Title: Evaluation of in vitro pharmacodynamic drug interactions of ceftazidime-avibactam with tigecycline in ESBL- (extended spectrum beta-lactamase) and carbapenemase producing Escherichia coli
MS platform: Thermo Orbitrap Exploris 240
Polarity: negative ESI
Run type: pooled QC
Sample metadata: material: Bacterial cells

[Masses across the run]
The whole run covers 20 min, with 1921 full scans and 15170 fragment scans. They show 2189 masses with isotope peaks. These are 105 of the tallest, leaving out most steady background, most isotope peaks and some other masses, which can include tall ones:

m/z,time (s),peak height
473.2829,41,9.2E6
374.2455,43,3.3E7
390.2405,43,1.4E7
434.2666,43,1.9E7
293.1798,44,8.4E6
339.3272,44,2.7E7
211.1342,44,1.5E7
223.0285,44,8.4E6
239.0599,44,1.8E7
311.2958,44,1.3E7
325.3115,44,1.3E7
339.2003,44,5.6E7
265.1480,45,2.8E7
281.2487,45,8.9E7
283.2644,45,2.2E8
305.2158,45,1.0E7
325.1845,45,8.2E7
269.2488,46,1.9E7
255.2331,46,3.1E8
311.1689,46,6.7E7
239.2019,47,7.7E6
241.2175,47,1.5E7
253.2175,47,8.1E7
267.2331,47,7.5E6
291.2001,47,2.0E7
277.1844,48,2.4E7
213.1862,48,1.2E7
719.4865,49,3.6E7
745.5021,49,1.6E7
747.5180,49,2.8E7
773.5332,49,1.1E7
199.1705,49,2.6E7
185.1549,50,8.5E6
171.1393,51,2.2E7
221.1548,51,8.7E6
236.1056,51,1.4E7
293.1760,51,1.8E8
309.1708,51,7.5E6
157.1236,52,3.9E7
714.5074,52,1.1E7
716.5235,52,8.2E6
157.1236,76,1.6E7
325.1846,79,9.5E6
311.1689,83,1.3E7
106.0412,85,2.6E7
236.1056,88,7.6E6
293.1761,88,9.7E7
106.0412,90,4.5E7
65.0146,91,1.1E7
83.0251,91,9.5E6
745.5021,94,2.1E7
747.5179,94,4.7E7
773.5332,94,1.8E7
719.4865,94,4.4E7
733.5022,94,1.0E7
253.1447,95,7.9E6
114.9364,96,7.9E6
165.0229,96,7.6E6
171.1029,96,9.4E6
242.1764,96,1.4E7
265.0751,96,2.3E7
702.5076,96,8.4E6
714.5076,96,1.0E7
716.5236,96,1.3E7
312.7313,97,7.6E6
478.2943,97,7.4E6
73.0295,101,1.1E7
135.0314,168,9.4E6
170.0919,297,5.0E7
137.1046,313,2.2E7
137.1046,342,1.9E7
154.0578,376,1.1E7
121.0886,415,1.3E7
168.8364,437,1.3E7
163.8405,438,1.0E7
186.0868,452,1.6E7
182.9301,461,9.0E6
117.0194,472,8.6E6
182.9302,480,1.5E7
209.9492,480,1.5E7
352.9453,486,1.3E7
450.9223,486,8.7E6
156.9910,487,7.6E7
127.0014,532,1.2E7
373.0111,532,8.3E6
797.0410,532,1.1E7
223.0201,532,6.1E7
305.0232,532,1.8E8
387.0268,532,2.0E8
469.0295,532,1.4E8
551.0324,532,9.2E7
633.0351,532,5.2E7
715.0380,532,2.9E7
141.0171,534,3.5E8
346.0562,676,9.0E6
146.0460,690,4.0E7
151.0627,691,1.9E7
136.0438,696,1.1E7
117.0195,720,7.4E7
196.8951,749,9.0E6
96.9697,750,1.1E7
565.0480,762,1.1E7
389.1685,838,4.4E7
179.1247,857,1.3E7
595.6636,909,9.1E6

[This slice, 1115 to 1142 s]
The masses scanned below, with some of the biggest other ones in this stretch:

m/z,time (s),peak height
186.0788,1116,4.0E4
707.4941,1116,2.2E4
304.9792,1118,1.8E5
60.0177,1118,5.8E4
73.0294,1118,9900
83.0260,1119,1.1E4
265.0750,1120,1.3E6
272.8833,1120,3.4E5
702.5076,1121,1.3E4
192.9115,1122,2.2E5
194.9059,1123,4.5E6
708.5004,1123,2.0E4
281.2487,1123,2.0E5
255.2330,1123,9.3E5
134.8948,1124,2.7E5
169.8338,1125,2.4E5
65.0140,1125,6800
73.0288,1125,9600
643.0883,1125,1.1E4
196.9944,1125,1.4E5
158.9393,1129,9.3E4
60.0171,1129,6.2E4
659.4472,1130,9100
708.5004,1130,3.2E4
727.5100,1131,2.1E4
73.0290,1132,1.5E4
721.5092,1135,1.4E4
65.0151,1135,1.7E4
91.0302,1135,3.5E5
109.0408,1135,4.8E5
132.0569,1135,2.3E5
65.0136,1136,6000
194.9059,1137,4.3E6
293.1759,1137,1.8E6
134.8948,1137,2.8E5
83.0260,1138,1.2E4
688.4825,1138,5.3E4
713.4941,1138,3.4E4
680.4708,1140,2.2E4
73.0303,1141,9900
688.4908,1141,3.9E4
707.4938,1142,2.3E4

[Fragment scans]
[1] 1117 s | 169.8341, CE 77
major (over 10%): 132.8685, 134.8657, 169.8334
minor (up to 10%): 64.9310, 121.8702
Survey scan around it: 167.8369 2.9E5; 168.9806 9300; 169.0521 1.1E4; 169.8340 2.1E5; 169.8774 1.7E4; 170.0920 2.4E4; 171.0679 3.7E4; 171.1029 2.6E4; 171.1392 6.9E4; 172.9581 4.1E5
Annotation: Likely inorganic or metal-containing ion.

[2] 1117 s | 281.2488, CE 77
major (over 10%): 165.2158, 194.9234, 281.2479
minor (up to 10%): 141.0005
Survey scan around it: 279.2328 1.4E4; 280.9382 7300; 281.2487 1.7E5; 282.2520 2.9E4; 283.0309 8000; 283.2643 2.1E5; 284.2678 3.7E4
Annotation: The ion is C18H33O2-.

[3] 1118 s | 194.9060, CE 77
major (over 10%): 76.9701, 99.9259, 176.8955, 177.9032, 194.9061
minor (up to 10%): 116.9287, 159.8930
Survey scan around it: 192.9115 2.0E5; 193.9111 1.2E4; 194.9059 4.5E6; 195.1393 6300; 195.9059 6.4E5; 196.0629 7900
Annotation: Likely inorganic or metal-containing ion.

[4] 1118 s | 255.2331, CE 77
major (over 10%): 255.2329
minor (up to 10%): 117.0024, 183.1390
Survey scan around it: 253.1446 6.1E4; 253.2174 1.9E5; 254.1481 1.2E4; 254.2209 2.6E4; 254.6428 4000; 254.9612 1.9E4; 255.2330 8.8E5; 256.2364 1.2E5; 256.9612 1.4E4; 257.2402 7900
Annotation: The ion is C16H31O2-. A better scan would help confirm this.
Chance of each structure for C16H32O2 [M-H]-: Palmitic acid, CCCCCCCCCCCCCCCC(=O)O: 0.29; something else: 0.71
Peak formulas, by exact mass: 183.1390: C11H19O2- (loss of C5H12); 255.2329: C16H31O2- (precursor)

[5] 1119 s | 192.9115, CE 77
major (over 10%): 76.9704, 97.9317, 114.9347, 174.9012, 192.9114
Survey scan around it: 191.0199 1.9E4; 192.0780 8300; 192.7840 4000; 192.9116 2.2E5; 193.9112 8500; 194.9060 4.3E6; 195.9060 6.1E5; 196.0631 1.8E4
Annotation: Likely inorganic or metal-containing ion. A better scan would help confirm this.

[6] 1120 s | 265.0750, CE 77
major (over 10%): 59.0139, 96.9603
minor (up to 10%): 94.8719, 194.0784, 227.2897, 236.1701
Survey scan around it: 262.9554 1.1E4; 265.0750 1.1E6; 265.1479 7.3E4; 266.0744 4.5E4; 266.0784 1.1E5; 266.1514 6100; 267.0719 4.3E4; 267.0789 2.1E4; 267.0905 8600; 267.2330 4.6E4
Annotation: Best ion formula, uncertain: C10H17O6S-.
Peak formulas, by exact mass: 59.0139: C2H3O2-; 96.9603: HO4S- (loss of C10H16O2)

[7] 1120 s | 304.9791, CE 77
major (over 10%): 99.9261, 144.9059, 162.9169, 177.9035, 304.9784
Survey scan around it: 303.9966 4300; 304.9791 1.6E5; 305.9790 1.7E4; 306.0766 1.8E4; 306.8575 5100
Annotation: Likely inorganic or metal-containing ion.

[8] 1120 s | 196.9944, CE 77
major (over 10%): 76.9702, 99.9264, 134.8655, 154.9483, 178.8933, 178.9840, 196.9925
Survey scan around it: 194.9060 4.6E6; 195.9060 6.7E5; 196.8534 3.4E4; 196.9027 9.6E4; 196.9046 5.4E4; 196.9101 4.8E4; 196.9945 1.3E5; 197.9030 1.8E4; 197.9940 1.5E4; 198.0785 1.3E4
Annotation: Likely inorganic or metal-containing ion. The spectrum may be mixed.

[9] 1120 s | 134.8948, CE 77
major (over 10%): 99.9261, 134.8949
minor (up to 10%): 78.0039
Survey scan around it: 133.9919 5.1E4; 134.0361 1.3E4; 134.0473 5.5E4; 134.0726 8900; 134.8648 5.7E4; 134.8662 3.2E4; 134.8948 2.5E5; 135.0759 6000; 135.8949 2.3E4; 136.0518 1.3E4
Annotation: Likely inorganic or metal-containing ion. A better scan would help confirm this.

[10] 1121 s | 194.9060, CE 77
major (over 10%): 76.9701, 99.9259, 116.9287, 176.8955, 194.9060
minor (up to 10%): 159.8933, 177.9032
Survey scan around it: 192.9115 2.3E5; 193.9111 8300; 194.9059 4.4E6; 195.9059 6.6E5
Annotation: Likely inorganic or metal-containing ion.

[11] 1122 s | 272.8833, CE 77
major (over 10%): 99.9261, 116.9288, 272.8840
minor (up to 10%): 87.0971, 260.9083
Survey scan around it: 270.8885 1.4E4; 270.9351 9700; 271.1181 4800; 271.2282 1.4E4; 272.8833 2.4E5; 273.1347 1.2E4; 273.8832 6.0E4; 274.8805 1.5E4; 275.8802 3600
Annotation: Likely inorganic or metal-containing ion.

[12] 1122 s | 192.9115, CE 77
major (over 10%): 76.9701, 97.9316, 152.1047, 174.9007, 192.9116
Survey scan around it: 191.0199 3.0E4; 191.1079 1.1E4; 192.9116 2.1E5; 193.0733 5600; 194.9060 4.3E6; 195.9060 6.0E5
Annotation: Likely inorganic or metal-containing ion. A better scan would help confirm this.

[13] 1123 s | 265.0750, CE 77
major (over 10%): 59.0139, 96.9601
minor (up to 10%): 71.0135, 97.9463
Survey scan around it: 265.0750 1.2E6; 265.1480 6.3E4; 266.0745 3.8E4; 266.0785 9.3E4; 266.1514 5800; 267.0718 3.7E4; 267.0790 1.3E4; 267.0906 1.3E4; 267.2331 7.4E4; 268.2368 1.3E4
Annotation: Best ion formula, uncertain: C10H17O6S-.
Peak formulas, by exact mass: 59.0139: C2H3O2-; 71.0135: C3H3O2- (loss of C7H14O4S); 96.9601: HO4S- (loss of C10H16O2)

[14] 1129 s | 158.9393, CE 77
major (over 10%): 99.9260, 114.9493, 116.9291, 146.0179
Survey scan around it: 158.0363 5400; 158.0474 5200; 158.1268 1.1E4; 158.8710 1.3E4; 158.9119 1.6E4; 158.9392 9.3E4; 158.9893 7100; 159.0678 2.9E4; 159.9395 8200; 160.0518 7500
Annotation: Likely metal adduct ion.

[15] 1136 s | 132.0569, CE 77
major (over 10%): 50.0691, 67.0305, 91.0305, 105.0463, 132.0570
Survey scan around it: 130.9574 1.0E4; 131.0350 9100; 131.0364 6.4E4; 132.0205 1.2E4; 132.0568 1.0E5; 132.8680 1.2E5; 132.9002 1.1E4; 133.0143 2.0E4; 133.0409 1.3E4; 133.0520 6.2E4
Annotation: Ion C7H6N3-, likely [M-H]- of C7H7N3; structure open.
Chance of each structure for C7H7N3 [M-H]-: 4-(1H-imidazol-5-yl)but-3-enenitrile, N#CCC=Cc1cnc[nH]1: 0.05; 3-(cyanomethyl)pentanedinitrile, N#CCC(CC#N)CC#N: 0.05; 1-(1H-pyrrol-2-yl)imidazole, c1c[nH]c(-n2ccnc2)c1: 0.04; something else: 0.86
Peak formulas, by exact mass: 67.0305: C3H3N2- (loss of C4H3N); 91.0305: C5H3N2- (loss of C2H3N); 105.0463: C6H5N2- (loss of HCN); 132.0570: C7H6N3- (precursor)

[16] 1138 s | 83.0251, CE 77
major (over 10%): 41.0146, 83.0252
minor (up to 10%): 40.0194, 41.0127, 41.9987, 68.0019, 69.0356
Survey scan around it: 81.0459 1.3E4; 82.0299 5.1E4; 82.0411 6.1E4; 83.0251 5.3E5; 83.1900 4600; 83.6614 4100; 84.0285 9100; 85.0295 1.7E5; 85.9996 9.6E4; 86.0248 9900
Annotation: The ion is C3H3N2O-.
Peak formulas, by exact mass: 40.0194: C2H2N- (loss of HNCO); 41.9987: CNO- (loss of C2H3N); 68.0019: C2N2O-•; 83.0252: C3H3N2O- (precursor)

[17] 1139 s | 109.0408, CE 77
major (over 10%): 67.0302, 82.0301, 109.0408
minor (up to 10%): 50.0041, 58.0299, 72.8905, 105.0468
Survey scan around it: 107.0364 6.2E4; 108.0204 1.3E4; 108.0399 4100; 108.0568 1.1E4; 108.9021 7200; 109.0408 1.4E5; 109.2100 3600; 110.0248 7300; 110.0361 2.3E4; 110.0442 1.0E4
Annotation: Ion C5H5N2O-, likely [M-H]- of C5H6N2O; structure open.
Chance of each structure for C5H6N2O [M-H]-: N-[(Z)-2-cyanoethenyl]acetamide, CC(=O)NC=CC#N: 0.31; N-(1-cyanoethenyl)acetamide, C=C(C#N)NC(C)=O: 0.12; 1-Acetylimidazole, CC(=O)n1ccnc1: 0.04; something else: 0.53
Peak formulas, by exact mass: 50.0041: C3N- (loss of C2H5NO); 67.0302: C3H3N2- (loss of C2H2O); 82.0301: C4H4NO- (loss of HCN); 109.0408: C5H5N2O- (precursor)

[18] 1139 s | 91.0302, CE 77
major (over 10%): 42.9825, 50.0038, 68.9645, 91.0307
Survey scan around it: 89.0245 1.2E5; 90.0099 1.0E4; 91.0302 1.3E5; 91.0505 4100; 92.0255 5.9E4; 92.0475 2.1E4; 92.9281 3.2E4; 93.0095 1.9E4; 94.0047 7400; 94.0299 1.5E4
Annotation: Ion C5H3N2-, likely [M-H]- of C5H4N2; structure open.
Chance of each structure for C5H4N2 [M-H]-: Pyrrole-2-carbonitrile, N#Cc1ccc[nH]1: 0.37; 1H-pyrrole-3-carbonitrile, N#Cc1cc[nH]c1: 0.06; something else: 0.57
Peak formulas, by exact mass: 50.0038: C3N- (loss of C2H3N); 91.0307: C5H3N2- (precursor)

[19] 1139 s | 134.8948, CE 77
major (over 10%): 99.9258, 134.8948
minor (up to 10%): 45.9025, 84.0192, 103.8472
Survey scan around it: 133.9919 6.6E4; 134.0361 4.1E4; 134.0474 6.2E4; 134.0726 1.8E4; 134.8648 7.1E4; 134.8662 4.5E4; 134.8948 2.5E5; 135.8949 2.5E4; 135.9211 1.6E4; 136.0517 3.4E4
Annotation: Likely inorganic or metal-containing ion. A better scan would help confirm this.

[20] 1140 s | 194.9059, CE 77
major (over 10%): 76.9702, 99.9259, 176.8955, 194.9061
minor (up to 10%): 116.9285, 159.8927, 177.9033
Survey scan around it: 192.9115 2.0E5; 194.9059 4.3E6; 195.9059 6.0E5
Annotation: Likely inorganic or metal-containing ion.

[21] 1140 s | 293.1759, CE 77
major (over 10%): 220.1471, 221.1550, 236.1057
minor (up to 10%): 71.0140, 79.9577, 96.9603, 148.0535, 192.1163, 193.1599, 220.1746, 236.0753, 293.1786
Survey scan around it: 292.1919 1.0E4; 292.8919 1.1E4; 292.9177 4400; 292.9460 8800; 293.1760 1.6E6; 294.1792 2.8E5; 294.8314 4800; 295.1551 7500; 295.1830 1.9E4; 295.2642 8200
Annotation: [M-H]- of C17H26O4; probably CC(C)(C)C1=CC(O)(CCC(=O)O)C=C(C(C)(C)C)C1=O or a near isomer. Likely class: Prenol lipids.
Chance of each structure for C17H26O4 [M-H]-: CC(C)(C)C1=CC(O)(CCC(=O)O)C=C(C(C)(C)C)C1=O: 0.43; something else: 0.57
Peak formulas, by exact mass: 220.1471: C14H20O2-•; 221.1550: C14H21O2- (loss of C3H4O2); 236.1057: C13H16O4-•; 293.1786: C17H25O4- (precursor)

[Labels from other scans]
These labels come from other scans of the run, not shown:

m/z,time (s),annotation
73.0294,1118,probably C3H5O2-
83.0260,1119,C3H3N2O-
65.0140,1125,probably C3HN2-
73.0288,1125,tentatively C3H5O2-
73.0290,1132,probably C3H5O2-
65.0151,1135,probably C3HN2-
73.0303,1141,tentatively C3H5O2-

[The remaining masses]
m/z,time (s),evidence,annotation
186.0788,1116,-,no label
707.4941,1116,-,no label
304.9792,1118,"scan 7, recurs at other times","probably an inorganic or metal-containing ion (perhaps background, or a peak's tail)"
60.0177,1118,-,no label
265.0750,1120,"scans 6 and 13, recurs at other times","tentatively C10H17O6S- (perhaps background, or a peak's tail)"
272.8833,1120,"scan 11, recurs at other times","probably an inorganic or metal-containing ion (perhaps background, or a peak's tail)"
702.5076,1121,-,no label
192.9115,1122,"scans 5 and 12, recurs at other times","probably an inorganic or metal-containing ion (perhaps background, or a peak's tail)"
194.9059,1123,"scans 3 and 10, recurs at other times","probably an inorganic or metal-containing ion (perhaps background, or a peak's tail)"
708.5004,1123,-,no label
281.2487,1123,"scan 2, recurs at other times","probably C18H33O2- (perhaps background, or a peak's tail)"
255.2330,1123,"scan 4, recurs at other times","probably C16H31O2- (perhaps background, or a peak's tail)"
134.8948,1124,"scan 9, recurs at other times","probably an inorganic or metal-containing ion (perhaps background, or a peak's tail)"
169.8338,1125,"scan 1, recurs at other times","probably an inorganic or metal-containing ion (perhaps background, or a peak's tail)"
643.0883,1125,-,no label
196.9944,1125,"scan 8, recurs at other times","probably an inorganic or metal-containing ion (perhaps background, or a peak's tail)"
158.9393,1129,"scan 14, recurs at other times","probably a metal adduct ion (perhaps background, or a peak's tail)"
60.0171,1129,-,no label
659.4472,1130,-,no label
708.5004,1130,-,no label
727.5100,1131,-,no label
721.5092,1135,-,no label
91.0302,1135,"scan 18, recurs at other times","probably C5H4N2 [M-H]- (perhaps background, or a peak's tail)"
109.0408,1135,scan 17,probably C5H6N2O [M-H]-
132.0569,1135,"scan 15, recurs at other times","probably C7H7N3 [M-H]- (perhaps background, or a peak's tail)"
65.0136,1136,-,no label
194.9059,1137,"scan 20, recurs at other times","probably an inorganic or metal-containing ion (perhaps background, or a peak's tail)"
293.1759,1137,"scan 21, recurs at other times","likely CC(C)(C)C1=CC(O)(CCC(=O)O)C=C(C(C)(C)C)C1=O or an isomer, C17H26O4 [M-H]-, usually a lab contaminant (perhaps background, or a peak's tail)"
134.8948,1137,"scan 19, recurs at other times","probably an inorganic or metal-containing ion (perhaps background, or a peak's tail)"
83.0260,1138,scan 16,C3H3N2O-
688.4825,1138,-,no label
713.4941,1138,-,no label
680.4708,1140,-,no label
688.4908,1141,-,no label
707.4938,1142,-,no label